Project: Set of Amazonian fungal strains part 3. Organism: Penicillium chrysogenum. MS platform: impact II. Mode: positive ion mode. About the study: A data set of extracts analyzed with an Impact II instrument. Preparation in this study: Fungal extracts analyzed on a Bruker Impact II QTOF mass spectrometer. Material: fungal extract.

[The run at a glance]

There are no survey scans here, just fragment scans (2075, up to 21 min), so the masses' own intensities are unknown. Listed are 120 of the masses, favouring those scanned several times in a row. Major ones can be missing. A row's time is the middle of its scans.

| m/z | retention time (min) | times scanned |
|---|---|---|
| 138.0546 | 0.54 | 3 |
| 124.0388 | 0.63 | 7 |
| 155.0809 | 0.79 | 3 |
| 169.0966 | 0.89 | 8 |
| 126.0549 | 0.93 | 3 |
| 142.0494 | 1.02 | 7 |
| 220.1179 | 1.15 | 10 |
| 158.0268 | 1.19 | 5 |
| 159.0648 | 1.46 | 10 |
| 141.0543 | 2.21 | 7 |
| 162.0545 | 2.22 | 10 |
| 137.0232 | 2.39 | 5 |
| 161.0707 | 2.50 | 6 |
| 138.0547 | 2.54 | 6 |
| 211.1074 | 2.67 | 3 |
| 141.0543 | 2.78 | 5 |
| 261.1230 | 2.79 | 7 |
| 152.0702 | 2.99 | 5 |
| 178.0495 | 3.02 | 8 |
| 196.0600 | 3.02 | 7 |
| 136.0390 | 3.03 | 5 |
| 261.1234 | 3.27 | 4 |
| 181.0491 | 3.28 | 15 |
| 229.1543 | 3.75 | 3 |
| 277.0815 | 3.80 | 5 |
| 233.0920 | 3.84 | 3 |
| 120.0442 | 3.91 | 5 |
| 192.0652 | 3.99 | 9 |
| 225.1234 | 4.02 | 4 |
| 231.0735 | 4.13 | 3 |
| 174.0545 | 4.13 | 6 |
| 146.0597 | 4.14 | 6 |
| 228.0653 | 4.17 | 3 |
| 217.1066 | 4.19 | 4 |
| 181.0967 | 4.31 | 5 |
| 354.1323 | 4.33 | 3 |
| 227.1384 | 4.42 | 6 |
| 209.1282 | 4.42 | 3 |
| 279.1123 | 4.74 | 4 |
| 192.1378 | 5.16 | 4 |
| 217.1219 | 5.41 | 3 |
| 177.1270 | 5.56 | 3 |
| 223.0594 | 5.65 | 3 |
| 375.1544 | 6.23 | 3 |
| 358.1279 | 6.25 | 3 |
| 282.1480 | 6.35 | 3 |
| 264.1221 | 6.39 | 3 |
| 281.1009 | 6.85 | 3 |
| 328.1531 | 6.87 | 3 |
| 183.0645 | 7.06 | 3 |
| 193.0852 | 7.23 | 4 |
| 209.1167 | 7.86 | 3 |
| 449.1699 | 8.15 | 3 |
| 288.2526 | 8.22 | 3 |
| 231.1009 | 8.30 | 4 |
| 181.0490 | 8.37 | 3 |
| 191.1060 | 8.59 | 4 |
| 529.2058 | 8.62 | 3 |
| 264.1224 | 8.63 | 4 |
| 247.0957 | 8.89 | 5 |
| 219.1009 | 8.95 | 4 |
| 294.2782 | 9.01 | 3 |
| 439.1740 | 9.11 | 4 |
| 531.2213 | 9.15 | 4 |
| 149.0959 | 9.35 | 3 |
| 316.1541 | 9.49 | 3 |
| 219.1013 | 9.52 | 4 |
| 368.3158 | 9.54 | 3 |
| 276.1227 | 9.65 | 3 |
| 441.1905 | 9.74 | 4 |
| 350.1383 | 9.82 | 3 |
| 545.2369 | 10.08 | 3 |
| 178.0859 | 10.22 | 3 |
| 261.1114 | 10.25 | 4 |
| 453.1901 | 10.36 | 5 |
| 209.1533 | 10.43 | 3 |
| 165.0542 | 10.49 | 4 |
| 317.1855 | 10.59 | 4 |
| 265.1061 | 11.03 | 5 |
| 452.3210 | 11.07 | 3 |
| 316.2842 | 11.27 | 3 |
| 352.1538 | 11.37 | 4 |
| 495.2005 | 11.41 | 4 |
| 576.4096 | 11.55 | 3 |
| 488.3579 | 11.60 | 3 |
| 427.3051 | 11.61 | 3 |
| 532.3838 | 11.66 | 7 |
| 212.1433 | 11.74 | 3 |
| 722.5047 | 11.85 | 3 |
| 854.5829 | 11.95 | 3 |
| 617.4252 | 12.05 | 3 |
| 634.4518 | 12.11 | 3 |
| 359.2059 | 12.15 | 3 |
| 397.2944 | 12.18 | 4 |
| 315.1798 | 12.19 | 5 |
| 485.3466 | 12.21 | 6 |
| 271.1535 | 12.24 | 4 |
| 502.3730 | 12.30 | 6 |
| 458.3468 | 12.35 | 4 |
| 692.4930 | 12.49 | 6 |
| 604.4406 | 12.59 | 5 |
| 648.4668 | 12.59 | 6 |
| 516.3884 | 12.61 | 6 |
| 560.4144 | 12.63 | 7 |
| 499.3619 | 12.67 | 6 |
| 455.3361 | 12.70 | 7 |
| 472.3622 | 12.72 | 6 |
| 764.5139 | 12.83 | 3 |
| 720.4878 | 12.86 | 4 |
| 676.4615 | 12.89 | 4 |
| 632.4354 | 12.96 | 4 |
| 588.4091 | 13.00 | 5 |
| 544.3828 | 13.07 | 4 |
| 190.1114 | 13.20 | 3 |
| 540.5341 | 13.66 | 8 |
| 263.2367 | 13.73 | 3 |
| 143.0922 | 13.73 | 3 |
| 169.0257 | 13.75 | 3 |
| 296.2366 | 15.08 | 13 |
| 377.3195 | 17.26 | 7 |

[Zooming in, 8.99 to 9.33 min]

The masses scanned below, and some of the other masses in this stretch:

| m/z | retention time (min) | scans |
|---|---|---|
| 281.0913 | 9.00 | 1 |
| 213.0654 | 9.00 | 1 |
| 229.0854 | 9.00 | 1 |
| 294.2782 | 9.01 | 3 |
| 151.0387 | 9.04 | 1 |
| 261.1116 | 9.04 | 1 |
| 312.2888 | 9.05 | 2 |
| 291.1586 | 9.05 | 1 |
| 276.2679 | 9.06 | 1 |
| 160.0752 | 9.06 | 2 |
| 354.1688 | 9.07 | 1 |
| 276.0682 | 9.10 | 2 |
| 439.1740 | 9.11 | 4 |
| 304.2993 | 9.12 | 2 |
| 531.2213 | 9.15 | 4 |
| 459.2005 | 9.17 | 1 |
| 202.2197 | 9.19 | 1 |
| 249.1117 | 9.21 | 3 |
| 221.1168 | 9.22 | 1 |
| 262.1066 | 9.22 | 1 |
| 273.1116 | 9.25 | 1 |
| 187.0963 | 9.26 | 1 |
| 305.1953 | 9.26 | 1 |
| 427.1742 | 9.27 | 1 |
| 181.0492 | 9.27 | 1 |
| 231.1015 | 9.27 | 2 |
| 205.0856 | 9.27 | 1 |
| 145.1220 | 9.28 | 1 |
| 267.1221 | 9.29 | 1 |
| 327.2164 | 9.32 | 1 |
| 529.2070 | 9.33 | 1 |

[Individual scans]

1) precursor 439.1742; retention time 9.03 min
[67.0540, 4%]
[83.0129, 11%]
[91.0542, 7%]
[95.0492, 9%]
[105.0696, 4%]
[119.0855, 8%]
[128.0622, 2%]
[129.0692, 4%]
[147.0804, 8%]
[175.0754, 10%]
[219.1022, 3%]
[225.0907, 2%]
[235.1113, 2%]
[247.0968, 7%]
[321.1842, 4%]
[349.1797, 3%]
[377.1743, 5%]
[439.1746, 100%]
Tentative composition C25H27O7+. (p = 0.87).
Annotated peaks: m/z 67.0540 C5H7+; m/z 83.0129 C4H3O2+; m/z 91.0542 C7H7+; m/z 95.0492 C6H7O+; m/z 105.0696 C8H9+; m/z 119.0855 C9H11+; m/z 128.0622 C10H8+•; m/z 129.0692 C10H9+; m/z 147.0804 C10H11O+; m/z 175.0754 C11H11O2+; m/z 219.1022 C13H15O3+; m/z 225.0907 C15H13O2+; m/z 235.1113 C17H15O+; m/z 247.0968 C14H15O4+; m/z 321.1842 C22H25O2+; m/z 349.1797 C23H25O3+ (loss of C2H2O4); m/z 377.1743 C24H25O4+ (loss of CH2O3); m/z 439.1746 precursor

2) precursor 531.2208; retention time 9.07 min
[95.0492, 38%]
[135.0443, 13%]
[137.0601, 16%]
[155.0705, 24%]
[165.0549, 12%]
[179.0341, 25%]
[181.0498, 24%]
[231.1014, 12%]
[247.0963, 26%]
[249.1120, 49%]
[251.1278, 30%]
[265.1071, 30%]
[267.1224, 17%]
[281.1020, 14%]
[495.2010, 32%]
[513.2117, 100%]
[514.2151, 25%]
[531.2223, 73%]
C28H35O10+; most likely C28H34O10 as [M+H]+. No structure assigned. (p = 0.72).
Annotated peaks: m/z 95.0492 C6H7O+; m/z 135.0443 C8H7O2+; m/z 137.0601 C8H9O2+; m/z 155.0705 C8H11O3+; m/z 165.0549 C9H9O3+; m/z 179.0341 C9H7O4+; m/z 181.0498 C9H9O4+; m/z 231.1014 C14H15O3+; m/z 247.0963 C14H15O4+; m/z 249.1120 C14H17O4+; m/z 251.1278 C14H19O4+; m/z 265.1071 C14H17O5+; m/z 267.1224 C14H19O5+; m/z 281.1020 C14H17O6+; m/z 495.2010 C28H31O8+ (loss of 2 H2O); m/z 513.2117 C28H33O9+ (loss of H2O); m/z 531.2223 precursor

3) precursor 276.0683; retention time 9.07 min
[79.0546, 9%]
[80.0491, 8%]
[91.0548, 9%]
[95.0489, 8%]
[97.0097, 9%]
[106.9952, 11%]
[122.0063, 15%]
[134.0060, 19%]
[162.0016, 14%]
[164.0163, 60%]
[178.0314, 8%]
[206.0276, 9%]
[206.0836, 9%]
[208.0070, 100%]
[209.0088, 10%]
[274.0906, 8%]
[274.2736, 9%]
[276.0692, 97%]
Mass differences fit C5H8 to 208.0070. Ranked ion formulas (unconfirmed): C14H14NO3S+ 0.86. The first would be C14H13NO3S as [M+H]+. Assuming C14H14NO3S+: assigned ions: 208.0070 C9H6NO3S+, 206.0276 C10H8NO2S+, 178.0314 C9H8NOS+, 164.0163 C8H6NOS+, 134.0060 C7H4NS+, 122.0063 C6H4NS+, 97.0097 C5H5S+, 95.0489 C6H7O+, 91.0548 C7H7+, 80.0491 C5H6N+, 79.0546 C6H7+.

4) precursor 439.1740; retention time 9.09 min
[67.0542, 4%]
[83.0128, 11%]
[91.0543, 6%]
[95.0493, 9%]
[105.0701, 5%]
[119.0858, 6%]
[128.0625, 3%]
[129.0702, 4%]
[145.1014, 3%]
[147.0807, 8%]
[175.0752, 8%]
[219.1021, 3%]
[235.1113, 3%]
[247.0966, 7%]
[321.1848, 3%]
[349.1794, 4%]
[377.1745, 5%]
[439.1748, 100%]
Tentative composition C25H27O7+. (p = 0.87).
Annotated peaks: m/z 67.0542 C5H7+; m/z 83.0128 C4H3O2+; m/z 91.0543 C7H7+; m/z 95.0493 C6H7O+; m/z 105.0701 C8H9+; m/z 119.0858 C9H11+; m/z 128.0625 C10H8+•; m/z 129.0702 C10H9+; m/z 145.1014 C11H13+; m/z 147.0807 C10H11O+; m/z 175.0752 C11H11O2+; m/z 219.1021 C13H15O3+; m/z 235.1113 C17H15O+; m/z 247.0966 C14H15O4+; m/z 321.1848 C22H25O2+; m/z 349.1794 C23H25O3+ (loss of C2H2O4); m/z 377.1745 C24H25O4+ (loss of CH2O3); m/z 439.1748 precursor

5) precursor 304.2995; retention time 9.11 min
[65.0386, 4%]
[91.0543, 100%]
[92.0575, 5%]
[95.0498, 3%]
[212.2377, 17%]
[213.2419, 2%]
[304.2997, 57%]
[M]+ of C21H38N: Benzododecinium, CCCCCCCCCCCC[N+](C)(C)Cc1ccccc1, or an isomer much like it. (p = 0.95). Class: Benzene and substituted derivatives.
Annotated peaks: m/z 91.0543 C7H7+; m/z 212.2377 C14H30N+ (loss of C7H8); m/z 304.2997 precursor

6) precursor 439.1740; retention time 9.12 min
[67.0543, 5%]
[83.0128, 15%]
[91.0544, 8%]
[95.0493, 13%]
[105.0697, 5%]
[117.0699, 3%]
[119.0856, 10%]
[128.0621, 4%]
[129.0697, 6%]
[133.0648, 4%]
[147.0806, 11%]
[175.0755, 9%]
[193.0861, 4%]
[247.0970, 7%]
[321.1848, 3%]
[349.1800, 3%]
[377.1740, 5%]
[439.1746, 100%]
Tentative composition C25H27O7+. (p = 0.87).
Annotated peaks: m/z 67.0543 C5H7+; m/z 83.0128 C4H3O2+; m/z 91.0544 C7H7+; m/z 95.0493 C6H7O+; m/z 105.0697 C8H9+; m/z 117.0699 C9H9+; m/z 119.0856 C9H11+; m/z 128.0621 C10H8+•; m/z 129.0697 C10H9+; m/z 133.0648 C9H9O+; m/z 147.0806 C10H11O+; m/z 175.0755 C11H11O2+; m/z 193.0861 C11H13O3+; m/z 247.0970 C14H15O4+; m/z 321.1848 C22H25O2+; m/z 349.1800 C23H25O3+ (loss of C2H2O4); m/z 377.1740 C24H25O4+ (loss of CH2O3); m/z 439.1746 precursor

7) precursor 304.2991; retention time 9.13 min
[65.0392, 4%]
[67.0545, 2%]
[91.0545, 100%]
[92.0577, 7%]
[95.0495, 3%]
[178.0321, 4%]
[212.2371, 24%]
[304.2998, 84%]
[M]+ of C21H38N: Benzododecinium, CCCCCCCCCCCC[N+](C)(C)Cc1ccccc1, or an isomer much like it. (p = 0.94). Class: Benzene and substituted derivatives.
Annotated peaks: m/z 91.0545 C7H7+; m/z 212.2371 C14H30N+ (loss of C7H8); m/z 304.2998 precursor

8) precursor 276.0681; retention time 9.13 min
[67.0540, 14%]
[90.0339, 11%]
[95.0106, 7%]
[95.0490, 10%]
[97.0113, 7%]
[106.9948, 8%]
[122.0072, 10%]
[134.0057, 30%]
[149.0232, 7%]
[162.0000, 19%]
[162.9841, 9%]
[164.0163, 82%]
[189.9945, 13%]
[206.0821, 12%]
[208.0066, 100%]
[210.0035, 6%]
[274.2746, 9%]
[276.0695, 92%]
Mass differences fit C5H8 to 208.0066. Ranked ion formulas (unconfirmed): C14H14NO3S+ 0.60. The first would be C14H13NO3S as [M+H]+. Assuming C14H14NO3S+: fragment formulas: 208.0066 C9H6NO3S+, 206.0821 C11H12NO3+, 164.0163 C8H6NOS+, 149.0232 C8H5O3+, 134.0057 C7H4NS+, 97.0113 C5H5S+, 95.0490 C6H7O+, 90.0339 C6H4N+, 67.0540 C5H7+.

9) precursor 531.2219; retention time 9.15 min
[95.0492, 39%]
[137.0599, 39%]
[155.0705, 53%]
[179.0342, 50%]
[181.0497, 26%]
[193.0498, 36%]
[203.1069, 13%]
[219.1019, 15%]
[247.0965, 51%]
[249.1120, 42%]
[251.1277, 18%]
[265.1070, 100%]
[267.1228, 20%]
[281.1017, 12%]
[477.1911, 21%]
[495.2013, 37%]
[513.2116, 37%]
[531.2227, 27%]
Composition C28H35O10+; not identified further. (p = 1.00).
Annotated peaks: m/z 95.0492 C6H7O+; m/z 137.0599 C8H9O2+; m/z 155.0705 C8H11O3+; m/z 179.0342 C9H7O4+; m/z 181.0497 C9H9O4+; m/z 193.0498 C10H9O4+; m/z 203.1069 C13H15O2+; m/z 219.1019 C13H15O3+; m/z 247.0965 C14H15O4+; m/z 249.1120 C14H17O4+; m/z 251.1277 C14H19O4+; m/z 265.1070 C14H17O5+; m/z 267.1228 C14H19O5+; m/z 281.1017 C14H17O6+; m/z 477.1911 C28H29O7+ (loss of 3 H2O); m/z 495.2013 C28H31O8+ (loss of 2 H2O); m/z 513.2116 C28H33O9+ (loss of H2O); m/z 531.2227 precursor

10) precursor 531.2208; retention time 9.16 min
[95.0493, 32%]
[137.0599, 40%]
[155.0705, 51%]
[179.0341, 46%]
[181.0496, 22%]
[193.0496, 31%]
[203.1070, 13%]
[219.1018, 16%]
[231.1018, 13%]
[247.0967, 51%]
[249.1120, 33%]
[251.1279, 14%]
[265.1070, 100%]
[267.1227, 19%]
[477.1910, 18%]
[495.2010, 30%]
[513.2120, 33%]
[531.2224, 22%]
Composition C28H35O10+; not identified further. (p = 1.00).
Annotated peaks: m/z 95.0493 C6H7O+; m/z 137.0599 C8H9O2+; m/z 155.0705 C8H11O3+; m/z 179.0341 C9H7O4+; m/z 181.0496 C9H9O4+; m/z 193.0496 C10H9O4+; m/z 203.1070 C13H15O2+; m/z 219.1018 C13H15O3+; m/z 231.1018 C14H15O3+; m/z 247.0967 C14H15O4+; m/z 249.1120 C14H17O4+; m/z 251.1279 C14H19O4+; m/z 265.1070 C14H17O5+; m/z 267.1227 C14H19O5+; m/z 477.1910 C28H29O7+ (loss of 3 H2O); m/z 495.2010 C28H31O8+ (loss of 2 H2O); m/z 513.2120 C28H33O9+ (loss of H2O); m/z 531.2224 precursor

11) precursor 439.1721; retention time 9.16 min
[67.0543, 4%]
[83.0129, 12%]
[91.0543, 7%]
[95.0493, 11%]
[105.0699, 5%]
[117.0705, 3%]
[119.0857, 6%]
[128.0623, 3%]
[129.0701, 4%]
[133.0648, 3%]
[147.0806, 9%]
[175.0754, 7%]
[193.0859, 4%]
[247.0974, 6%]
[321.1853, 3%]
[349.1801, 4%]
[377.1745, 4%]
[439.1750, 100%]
Tentative composition C25H27O7+. (p = 0.87).
Annotated peaks: m/z 67.0543 C5H7+; m/z 83.0129 C4H3O2+; m/z 91.0543 C7H7+; m/z 95.0493 C6H7O+; m/z 105.0699 C8H9+; m/z 117.0705 C9H9+; m/z 119.0857 C9H11+; m/z 128.0623 C10H8+•; m/z 129.0701 C10H9+; m/z 133.0648 C9H9O+; m/z 147.0806 C10H11O+; m/z 175.0754 C11H11O2+; m/z 193.0859 C11H13O3+; m/z 247.0974 C14H15O4+; m/z 321.1853 C22H25O2+; m/z 349.1801 C23H25O3+ (loss of C2H2O4); m/z 377.1745 C24H25O4+ (loss of CH2O3); m/z 439.1750 precursor

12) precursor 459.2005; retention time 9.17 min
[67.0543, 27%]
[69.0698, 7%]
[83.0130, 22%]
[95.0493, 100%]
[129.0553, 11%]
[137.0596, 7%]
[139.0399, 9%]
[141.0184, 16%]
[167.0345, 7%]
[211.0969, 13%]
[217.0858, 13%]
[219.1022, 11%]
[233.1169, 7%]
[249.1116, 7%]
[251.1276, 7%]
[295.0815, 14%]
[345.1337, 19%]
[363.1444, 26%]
Tentative composition C25H31O8+. (p = 0.83).
Annotated peaks: m/z 67.0543 C5H7+; m/z 69.0698 C5H9+; m/z 83.0130 C4H3O2+; m/z 95.0493 C6H7O+; m/z 129.0553 C6H9O3+; m/z 137.0596 C8H9O2+; m/z 139.0399 C7H7O3+; m/z 141.0184 C6H5O4+; m/z 167.0345 C8H7O4+; m/z 211.0969 C11H15O4+; m/z 217.0858 C13H13O3+; m/z 219.1022 C13H15O3+; m/z 233.1169 C14H17O3+; m/z 249.1116 C14H17O4+; m/z 251.1276 C14H19O4+; m/z 295.0815 C14H15O7+; m/z 345.1337 C19H21O6+; m/z 363.1444 C19H23O7+ (loss of C6H8O)

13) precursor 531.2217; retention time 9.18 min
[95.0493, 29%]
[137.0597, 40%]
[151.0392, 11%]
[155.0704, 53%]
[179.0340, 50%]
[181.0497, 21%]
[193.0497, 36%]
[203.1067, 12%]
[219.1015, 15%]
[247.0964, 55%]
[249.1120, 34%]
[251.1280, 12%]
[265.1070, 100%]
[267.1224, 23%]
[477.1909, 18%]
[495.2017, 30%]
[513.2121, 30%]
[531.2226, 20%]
Composition C28H35O10+; not identified further. (p = 1.00).
Annotated peaks: m/z 95.0493 C6H7O+; m/z 137.0597 C8H9O2+; m/z 151.0392 C8H7O3+; m/z 155.0704 C8H11O3+; m/z 179.0340 C9H7O4+; m/z 181.0497 C9H9O4+; m/z 193.0497 C10H9O4+; m/z 203.1067 C13H15O2+; m/z 219.1015 C13H15O3+; m/z 247.0964 C14H15O4+; m/z 249.1120 C14H17O4+; m/z 251.1280 C14H19O4+; m/z 265.1070 C14H17O5+; m/z 267.1224 C14H19O5+; m/z 477.1909 C28H29O7+ (loss of 3 H2O); m/z 495.2017 C28H31O8+ (loss of 2 H2O); m/z 513.2121 C28H33O9+ (loss of H2O); m/z 531.2226 precursor

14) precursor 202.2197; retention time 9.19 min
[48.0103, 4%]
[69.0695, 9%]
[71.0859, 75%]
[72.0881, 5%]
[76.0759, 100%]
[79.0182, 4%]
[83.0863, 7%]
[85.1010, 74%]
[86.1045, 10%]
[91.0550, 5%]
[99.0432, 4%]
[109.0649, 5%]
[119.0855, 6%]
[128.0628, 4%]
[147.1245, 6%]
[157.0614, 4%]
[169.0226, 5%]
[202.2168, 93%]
No annotation.

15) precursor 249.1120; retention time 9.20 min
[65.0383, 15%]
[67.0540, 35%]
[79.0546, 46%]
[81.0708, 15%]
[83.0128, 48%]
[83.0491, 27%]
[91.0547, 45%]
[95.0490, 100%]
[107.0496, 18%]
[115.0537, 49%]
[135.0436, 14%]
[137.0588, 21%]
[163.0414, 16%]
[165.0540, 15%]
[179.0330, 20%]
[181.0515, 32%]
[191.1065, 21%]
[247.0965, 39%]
Tentative composition C14H17O4+. (p = 0.89).
Annotated peaks: m/z 65.0383 C5H5+; m/z 67.0540 C5H7+; m/z 79.0546 C6H7+; m/z 81.0708 C6H9+; m/z 83.0128 C4H3O2+; m/z 83.0491 C5H7O+; m/z 91.0547 C7H7+; m/z 95.0490 C6H7O+; m/z 107.0496 C7H7O+; m/z 115.0537 C9H7+; m/z 135.0436 C8H7O2+; m/z 165.0540 C9H9O3+ (loss of C5H8O); m/z 179.0330 C9H7O4+ (loss of C5H10); m/z 191.1065 C12H15O2+ (loss of C2H2O2)

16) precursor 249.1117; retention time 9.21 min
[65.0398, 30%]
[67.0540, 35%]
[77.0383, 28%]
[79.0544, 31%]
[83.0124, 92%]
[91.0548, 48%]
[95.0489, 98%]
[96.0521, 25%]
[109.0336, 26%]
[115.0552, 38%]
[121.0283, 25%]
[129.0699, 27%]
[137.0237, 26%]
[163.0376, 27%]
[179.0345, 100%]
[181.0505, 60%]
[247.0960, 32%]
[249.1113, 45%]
C14H17O4+; most likely C14H16O4 as [M+H]+. No structure assigned. (p = 0.92).
Annotated peaks: m/z 67.0540 C5H7+; m/z 77.0383 C6H5+; m/z 79.0544 C6H7+; m/z 83.0124 C4H3O2+; m/z 91.0548 C7H7+; m/z 95.0489 C6H7O+; m/z 115.0552 C9H7+; m/z 121.0283 C7H5O2+; m/z 129.0699 C10H9+; m/z 137.0237 C7H5O3+; m/z 179.0345 C9H7O4+ (loss of C5H10); m/z 181.0505 C9H9O4+ (loss of C5H8); m/z 249.1113 precursor

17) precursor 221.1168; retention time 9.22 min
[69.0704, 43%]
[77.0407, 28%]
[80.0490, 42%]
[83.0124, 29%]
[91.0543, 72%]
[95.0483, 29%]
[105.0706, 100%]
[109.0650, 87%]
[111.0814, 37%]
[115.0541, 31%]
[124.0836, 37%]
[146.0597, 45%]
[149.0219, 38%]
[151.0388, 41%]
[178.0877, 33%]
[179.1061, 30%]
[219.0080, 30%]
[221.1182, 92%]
Composition C13H17O3+; not identified further.

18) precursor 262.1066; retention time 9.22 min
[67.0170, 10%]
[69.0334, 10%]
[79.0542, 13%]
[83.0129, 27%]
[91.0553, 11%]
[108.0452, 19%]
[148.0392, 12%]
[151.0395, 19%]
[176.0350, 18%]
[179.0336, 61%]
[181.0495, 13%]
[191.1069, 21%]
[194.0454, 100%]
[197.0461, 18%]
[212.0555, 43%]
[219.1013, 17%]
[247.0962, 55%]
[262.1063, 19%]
Tentative composition C14H16NO4+. (p = 0.84).
Annotated peaks: m/z 67.0170 C4H3O+; m/z 69.0334 C4H5O+; m/z 79.0542 C6H7+; m/z 83.0129 C4H3O2+; m/z 108.0452 C6H6NO+; m/z 148.0392 C8H6NO2+; m/z 151.0395 C8H7O3+; m/z 176.0350 C9H6NO3+ (loss of C5H10O); m/z 179.0336 C9H7O4+ (loss of C5H9N); m/z 181.0495 C9H9O4+ (loss of C5H7N); m/z 191.1069 C12H15O2+ (loss of C2HNO2); m/z 194.0454 C9H8NO4+ (loss of C5H8); m/z 197.0461 C12H7NO2+•; m/z 219.1013 C13H15O3+ (loss of HNCO); m/z 262.1063 precursor

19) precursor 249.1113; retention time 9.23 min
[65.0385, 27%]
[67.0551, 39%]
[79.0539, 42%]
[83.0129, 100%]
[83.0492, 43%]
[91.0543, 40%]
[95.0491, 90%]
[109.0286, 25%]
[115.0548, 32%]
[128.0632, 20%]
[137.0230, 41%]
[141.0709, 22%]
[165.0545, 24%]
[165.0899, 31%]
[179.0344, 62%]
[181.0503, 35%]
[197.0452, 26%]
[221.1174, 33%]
Composition C14H17O4+; not identified further. (p = 0.99).
Annotated peaks: m/z 65.0385 C5H5+; m/z 67.0551 C5H7+; m/z 79.0539 C6H7+; m/z 83.0129 C4H3O2+; m/z 83.0492 C5H7O+; m/z 91.0543 C7H7+; m/z 95.0491 C6H7O+; m/z 109.0286 C6H5O2+; m/z 115.0548 C9H7+; m/z 137.0230 C7H5O3+; m/z 141.0709 C11H9+; m/z 165.0545 C9H9O3+ (loss of C5H8O); m/z 179.0344 C9H7O4+ (loss of C5H10); m/z 181.0503 C9H9O4+ (loss of C5H8); m/z 221.1174 C13H17O3+ (loss of CO)

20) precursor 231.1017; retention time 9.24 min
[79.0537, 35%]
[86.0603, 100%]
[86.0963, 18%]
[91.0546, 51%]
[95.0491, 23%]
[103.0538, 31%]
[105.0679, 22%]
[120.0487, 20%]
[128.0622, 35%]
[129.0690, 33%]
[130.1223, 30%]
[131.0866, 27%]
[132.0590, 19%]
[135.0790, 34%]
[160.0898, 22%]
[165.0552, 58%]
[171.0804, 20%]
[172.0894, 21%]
Mass differences fit C2H4O2 to 171.0804. Fragments with one fitting formula: 131.0866 C10H11+, 103.0538 C8H7+, 91.0546 C7H7+, 86.0963 C5H12N+, 86.0603 C4H8NO+, 79.0537 C6H7+. Possible markers: 91.0546 (benzyl or tropylium), 86.0963 (leucine or isoleucine immonium).

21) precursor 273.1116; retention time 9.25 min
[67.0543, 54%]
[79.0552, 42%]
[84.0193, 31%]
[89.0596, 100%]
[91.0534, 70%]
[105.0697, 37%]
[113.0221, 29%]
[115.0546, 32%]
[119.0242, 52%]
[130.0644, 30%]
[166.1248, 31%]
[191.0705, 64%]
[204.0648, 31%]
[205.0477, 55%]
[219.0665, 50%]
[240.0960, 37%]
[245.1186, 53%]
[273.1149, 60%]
Mass differences fit CO to 245.1186. Fragments with one fitting formula: 130.0644 C9H8N+, 115.0546 C9H7+, 105.0697 C8H9+, 91.0534 C7H7+, 89.0596 C4H9O2+, 79.0552 C6H7+, 67.0543 C5H7+. Possible markers: 130.0644 (indole methylene), 91.0534 (benzyl or tropylium), 89.0596 (polyethylene glycol unit).

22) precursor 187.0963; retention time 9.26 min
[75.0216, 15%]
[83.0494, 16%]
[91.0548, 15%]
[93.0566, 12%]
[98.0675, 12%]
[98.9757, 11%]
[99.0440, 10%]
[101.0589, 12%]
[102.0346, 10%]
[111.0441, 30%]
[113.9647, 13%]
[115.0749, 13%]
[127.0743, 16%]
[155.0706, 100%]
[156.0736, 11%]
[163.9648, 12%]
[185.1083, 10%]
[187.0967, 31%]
Tentative composition C9H15O4+. (p = 0.84).
Annotated peaks: m/z 83.0494 C5H7O+; m/z 91.0548 C7H7+; m/z 99.0440 C5H7O2+ (loss of C4H8O2); m/z 101.0589 C5H9O2+ (loss of C4H6O2); m/z 111.0441 C6H7O2+ (loss of C3H8O2); m/z 115.0749 C6H11O2+ (loss of C3H4O2); m/z 155.0706 C8H11O3+ (loss of CH4O); m/z 187.0967 precursor

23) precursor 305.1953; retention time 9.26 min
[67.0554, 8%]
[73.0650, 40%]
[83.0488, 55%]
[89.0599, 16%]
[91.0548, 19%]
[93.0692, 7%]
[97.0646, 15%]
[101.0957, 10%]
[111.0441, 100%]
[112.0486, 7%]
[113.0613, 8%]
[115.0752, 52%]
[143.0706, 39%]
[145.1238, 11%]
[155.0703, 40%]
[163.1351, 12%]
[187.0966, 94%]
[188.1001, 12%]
C15H29O6+; most likely C15H28O6 as [M+H]+. No structure assigned. (p = 0.95). Class: Fatty Acyls.
Annotated peaks: m/z 73.0650 C4H9O+; m/z 83.0488 C5H7O+; m/z 89.0599 C4H9O2+; m/z 91.0548 C7H7+; m/z 93.0692 C7H9+; m/z 97.0646 C6H9O+; m/z 101.0957 C6H13O+; m/z 111.0441 C6H7O2+; m/z 115.0752 C6H11O2+; m/z 143.0706 C7H11O3+; m/z 155.0703 C8H11O3+; m/z 187.0966 C9H15O4+

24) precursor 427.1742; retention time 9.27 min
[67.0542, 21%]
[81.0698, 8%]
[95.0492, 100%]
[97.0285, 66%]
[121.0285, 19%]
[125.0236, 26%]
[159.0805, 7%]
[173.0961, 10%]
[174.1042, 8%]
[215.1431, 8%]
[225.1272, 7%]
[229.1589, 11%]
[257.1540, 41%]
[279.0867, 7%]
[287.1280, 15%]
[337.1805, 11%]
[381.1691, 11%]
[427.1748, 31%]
C24H27O7+; most likely C24H26O7 as [M+H]+. No structure assigned. (p = 0.82).
Annotated peaks: m/z 67.0542 C5H7+; m/z 81.0698 C6H9+; m/z 95.0492 C6H7O+; m/z 97.0285 C5H5O2+; m/z 121.0285 C7H5O2+; m/z 125.0236 C6H5O3+; m/z 159.0805 C11H11O+; m/z 173.0961 C12H13O+; m/z 215.1431 C15H19O+; m/z 225.1272 C16H17O+; m/z 229.1589 C16H21O+; m/z 257.1540 C17H21O2+; m/z 279.0867 C14H15O6+; m/z 287.1280 C17H19O4+; m/z 337.1805 C22H25O3+ (loss of C2H2O4); m/z 381.1691 C23H25O5+ (loss of CH2O2); m/z 427.1748 precursor

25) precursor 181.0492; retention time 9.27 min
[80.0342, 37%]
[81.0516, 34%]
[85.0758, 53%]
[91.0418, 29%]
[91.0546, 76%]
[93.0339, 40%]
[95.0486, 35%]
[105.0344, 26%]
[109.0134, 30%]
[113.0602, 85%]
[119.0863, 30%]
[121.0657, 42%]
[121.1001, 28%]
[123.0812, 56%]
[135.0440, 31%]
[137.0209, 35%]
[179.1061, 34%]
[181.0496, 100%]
Composition C9H9O4+; not identified further. Some main peaks are unassigned, so the spectrum may be mixed.

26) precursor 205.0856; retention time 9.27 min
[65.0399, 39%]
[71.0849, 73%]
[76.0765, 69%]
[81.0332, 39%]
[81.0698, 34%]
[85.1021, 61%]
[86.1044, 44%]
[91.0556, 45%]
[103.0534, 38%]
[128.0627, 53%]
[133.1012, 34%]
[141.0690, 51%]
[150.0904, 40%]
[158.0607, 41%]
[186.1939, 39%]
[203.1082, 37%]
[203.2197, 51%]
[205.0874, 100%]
Tentative composition C12H13O3+.

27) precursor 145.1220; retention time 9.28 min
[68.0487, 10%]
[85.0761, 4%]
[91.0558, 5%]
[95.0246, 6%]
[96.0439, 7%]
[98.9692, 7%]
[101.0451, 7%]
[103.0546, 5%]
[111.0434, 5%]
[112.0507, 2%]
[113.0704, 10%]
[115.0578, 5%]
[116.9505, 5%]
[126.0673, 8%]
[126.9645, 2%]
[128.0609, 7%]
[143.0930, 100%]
Tentative composition C8H17O2+. Some main peaks are unassigned, so the spectrum may be mixed.

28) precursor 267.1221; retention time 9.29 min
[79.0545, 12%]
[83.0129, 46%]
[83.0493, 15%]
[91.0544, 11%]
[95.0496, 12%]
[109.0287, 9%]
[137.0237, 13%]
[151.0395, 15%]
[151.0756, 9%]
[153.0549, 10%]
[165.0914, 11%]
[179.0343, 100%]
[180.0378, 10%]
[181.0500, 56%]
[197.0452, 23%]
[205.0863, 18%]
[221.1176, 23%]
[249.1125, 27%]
Composition C14H19O5+; not identified further. (p = 1.00).
Annotated peaks: m/z 79.0545 C6H7+; m/z 83.0129 C4H3O2+; m/z 83.0493 C5H7O+; m/z 91.0544 C7H7+; m/z 95.0496 C6H7O+; m/z 109.0287 C6H5O2+; m/z 137.0237 C7H5O3+; m/z 151.0395 C8H7O3+; m/z 151.0756 C9H11O2+; m/z 153.0549 C8H9O3+; m/z 165.0914 C10H13O2+; m/z 179.0343 C9H7O4+ (loss of C5H12O); m/z 181.0500 C9H9O4+ (loss of C5H10O); m/z 197.0452 C9H9O5+ (loss of C5H10); m/z 205.0863 C12H13O3+ (loss of C2H6O2); m/z 221.1176 C13H17O3+ (loss of CH2O2); m/z 249.1125 C14H17O4+ (loss of H2O)

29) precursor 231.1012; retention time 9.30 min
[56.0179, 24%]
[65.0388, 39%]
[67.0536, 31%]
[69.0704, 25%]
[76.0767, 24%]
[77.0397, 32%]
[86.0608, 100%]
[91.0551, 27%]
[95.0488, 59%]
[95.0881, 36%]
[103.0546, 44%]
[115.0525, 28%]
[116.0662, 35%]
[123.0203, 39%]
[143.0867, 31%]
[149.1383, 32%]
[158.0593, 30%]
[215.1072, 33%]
Tentative composition C14H15O3+.

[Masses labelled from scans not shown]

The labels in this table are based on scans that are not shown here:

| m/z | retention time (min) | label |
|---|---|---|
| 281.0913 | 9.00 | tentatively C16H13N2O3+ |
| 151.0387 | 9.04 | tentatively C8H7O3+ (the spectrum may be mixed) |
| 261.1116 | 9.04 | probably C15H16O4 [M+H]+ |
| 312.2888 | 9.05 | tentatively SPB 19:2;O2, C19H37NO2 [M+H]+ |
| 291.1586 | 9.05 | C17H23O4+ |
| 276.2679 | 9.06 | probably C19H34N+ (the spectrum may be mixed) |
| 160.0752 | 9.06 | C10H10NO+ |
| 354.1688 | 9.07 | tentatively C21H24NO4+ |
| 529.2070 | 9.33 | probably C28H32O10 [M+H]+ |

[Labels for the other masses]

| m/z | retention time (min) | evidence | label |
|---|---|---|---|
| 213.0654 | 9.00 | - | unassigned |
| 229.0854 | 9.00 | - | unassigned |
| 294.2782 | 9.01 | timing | probably [M+H-H2O]+ of the molecule that gives 312.2888 (tentatively SPB 19:2;O2) |
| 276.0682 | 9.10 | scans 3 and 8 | unassigned |
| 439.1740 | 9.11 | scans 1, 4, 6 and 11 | tentatively C25H27O7+ |
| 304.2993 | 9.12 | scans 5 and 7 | Benzododecinium or an isomer, C21H38N [M]+, usually a lab contaminant |
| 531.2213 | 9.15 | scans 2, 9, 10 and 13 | probably C28H34O10 [M+H]+ |
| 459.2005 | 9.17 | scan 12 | tentatively C25H31O8+ |
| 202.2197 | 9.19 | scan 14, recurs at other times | unassigned (perhaps background, or a peak's tail) |
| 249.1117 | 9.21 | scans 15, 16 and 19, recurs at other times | probably C14H16O4 [M+H]+ (perhaps background, or a peak's tail) |
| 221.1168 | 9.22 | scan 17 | probably C13H17O3+ |
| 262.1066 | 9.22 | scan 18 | tentatively C14H16NO4+ |
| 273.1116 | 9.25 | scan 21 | unassigned |
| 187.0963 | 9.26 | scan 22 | tentatively C9H15O4+ |
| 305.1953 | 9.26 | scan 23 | probably C15H28O6 [M+H]+ |
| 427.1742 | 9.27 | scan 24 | probably C24H26O7 [M+H]+ |
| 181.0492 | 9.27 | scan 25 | probably C9H9O4+ (the spectrum may be mixed) |
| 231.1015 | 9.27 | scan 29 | tentatively C14H15O3+ |
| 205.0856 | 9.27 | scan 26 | tentatively C12H13O3+ |
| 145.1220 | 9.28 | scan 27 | tentatively C8H17O2+ (the spectrum may be mixed) |
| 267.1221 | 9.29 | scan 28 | C14H19O5+ |
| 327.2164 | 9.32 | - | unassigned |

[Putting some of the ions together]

- At 9.05 min, 2 masses probably come from one molecule, tentatively SPB 19:2;O2 (C19H37NO2): 312.2888 [M+H]+ and 294.2782 [M+H-H2O]+.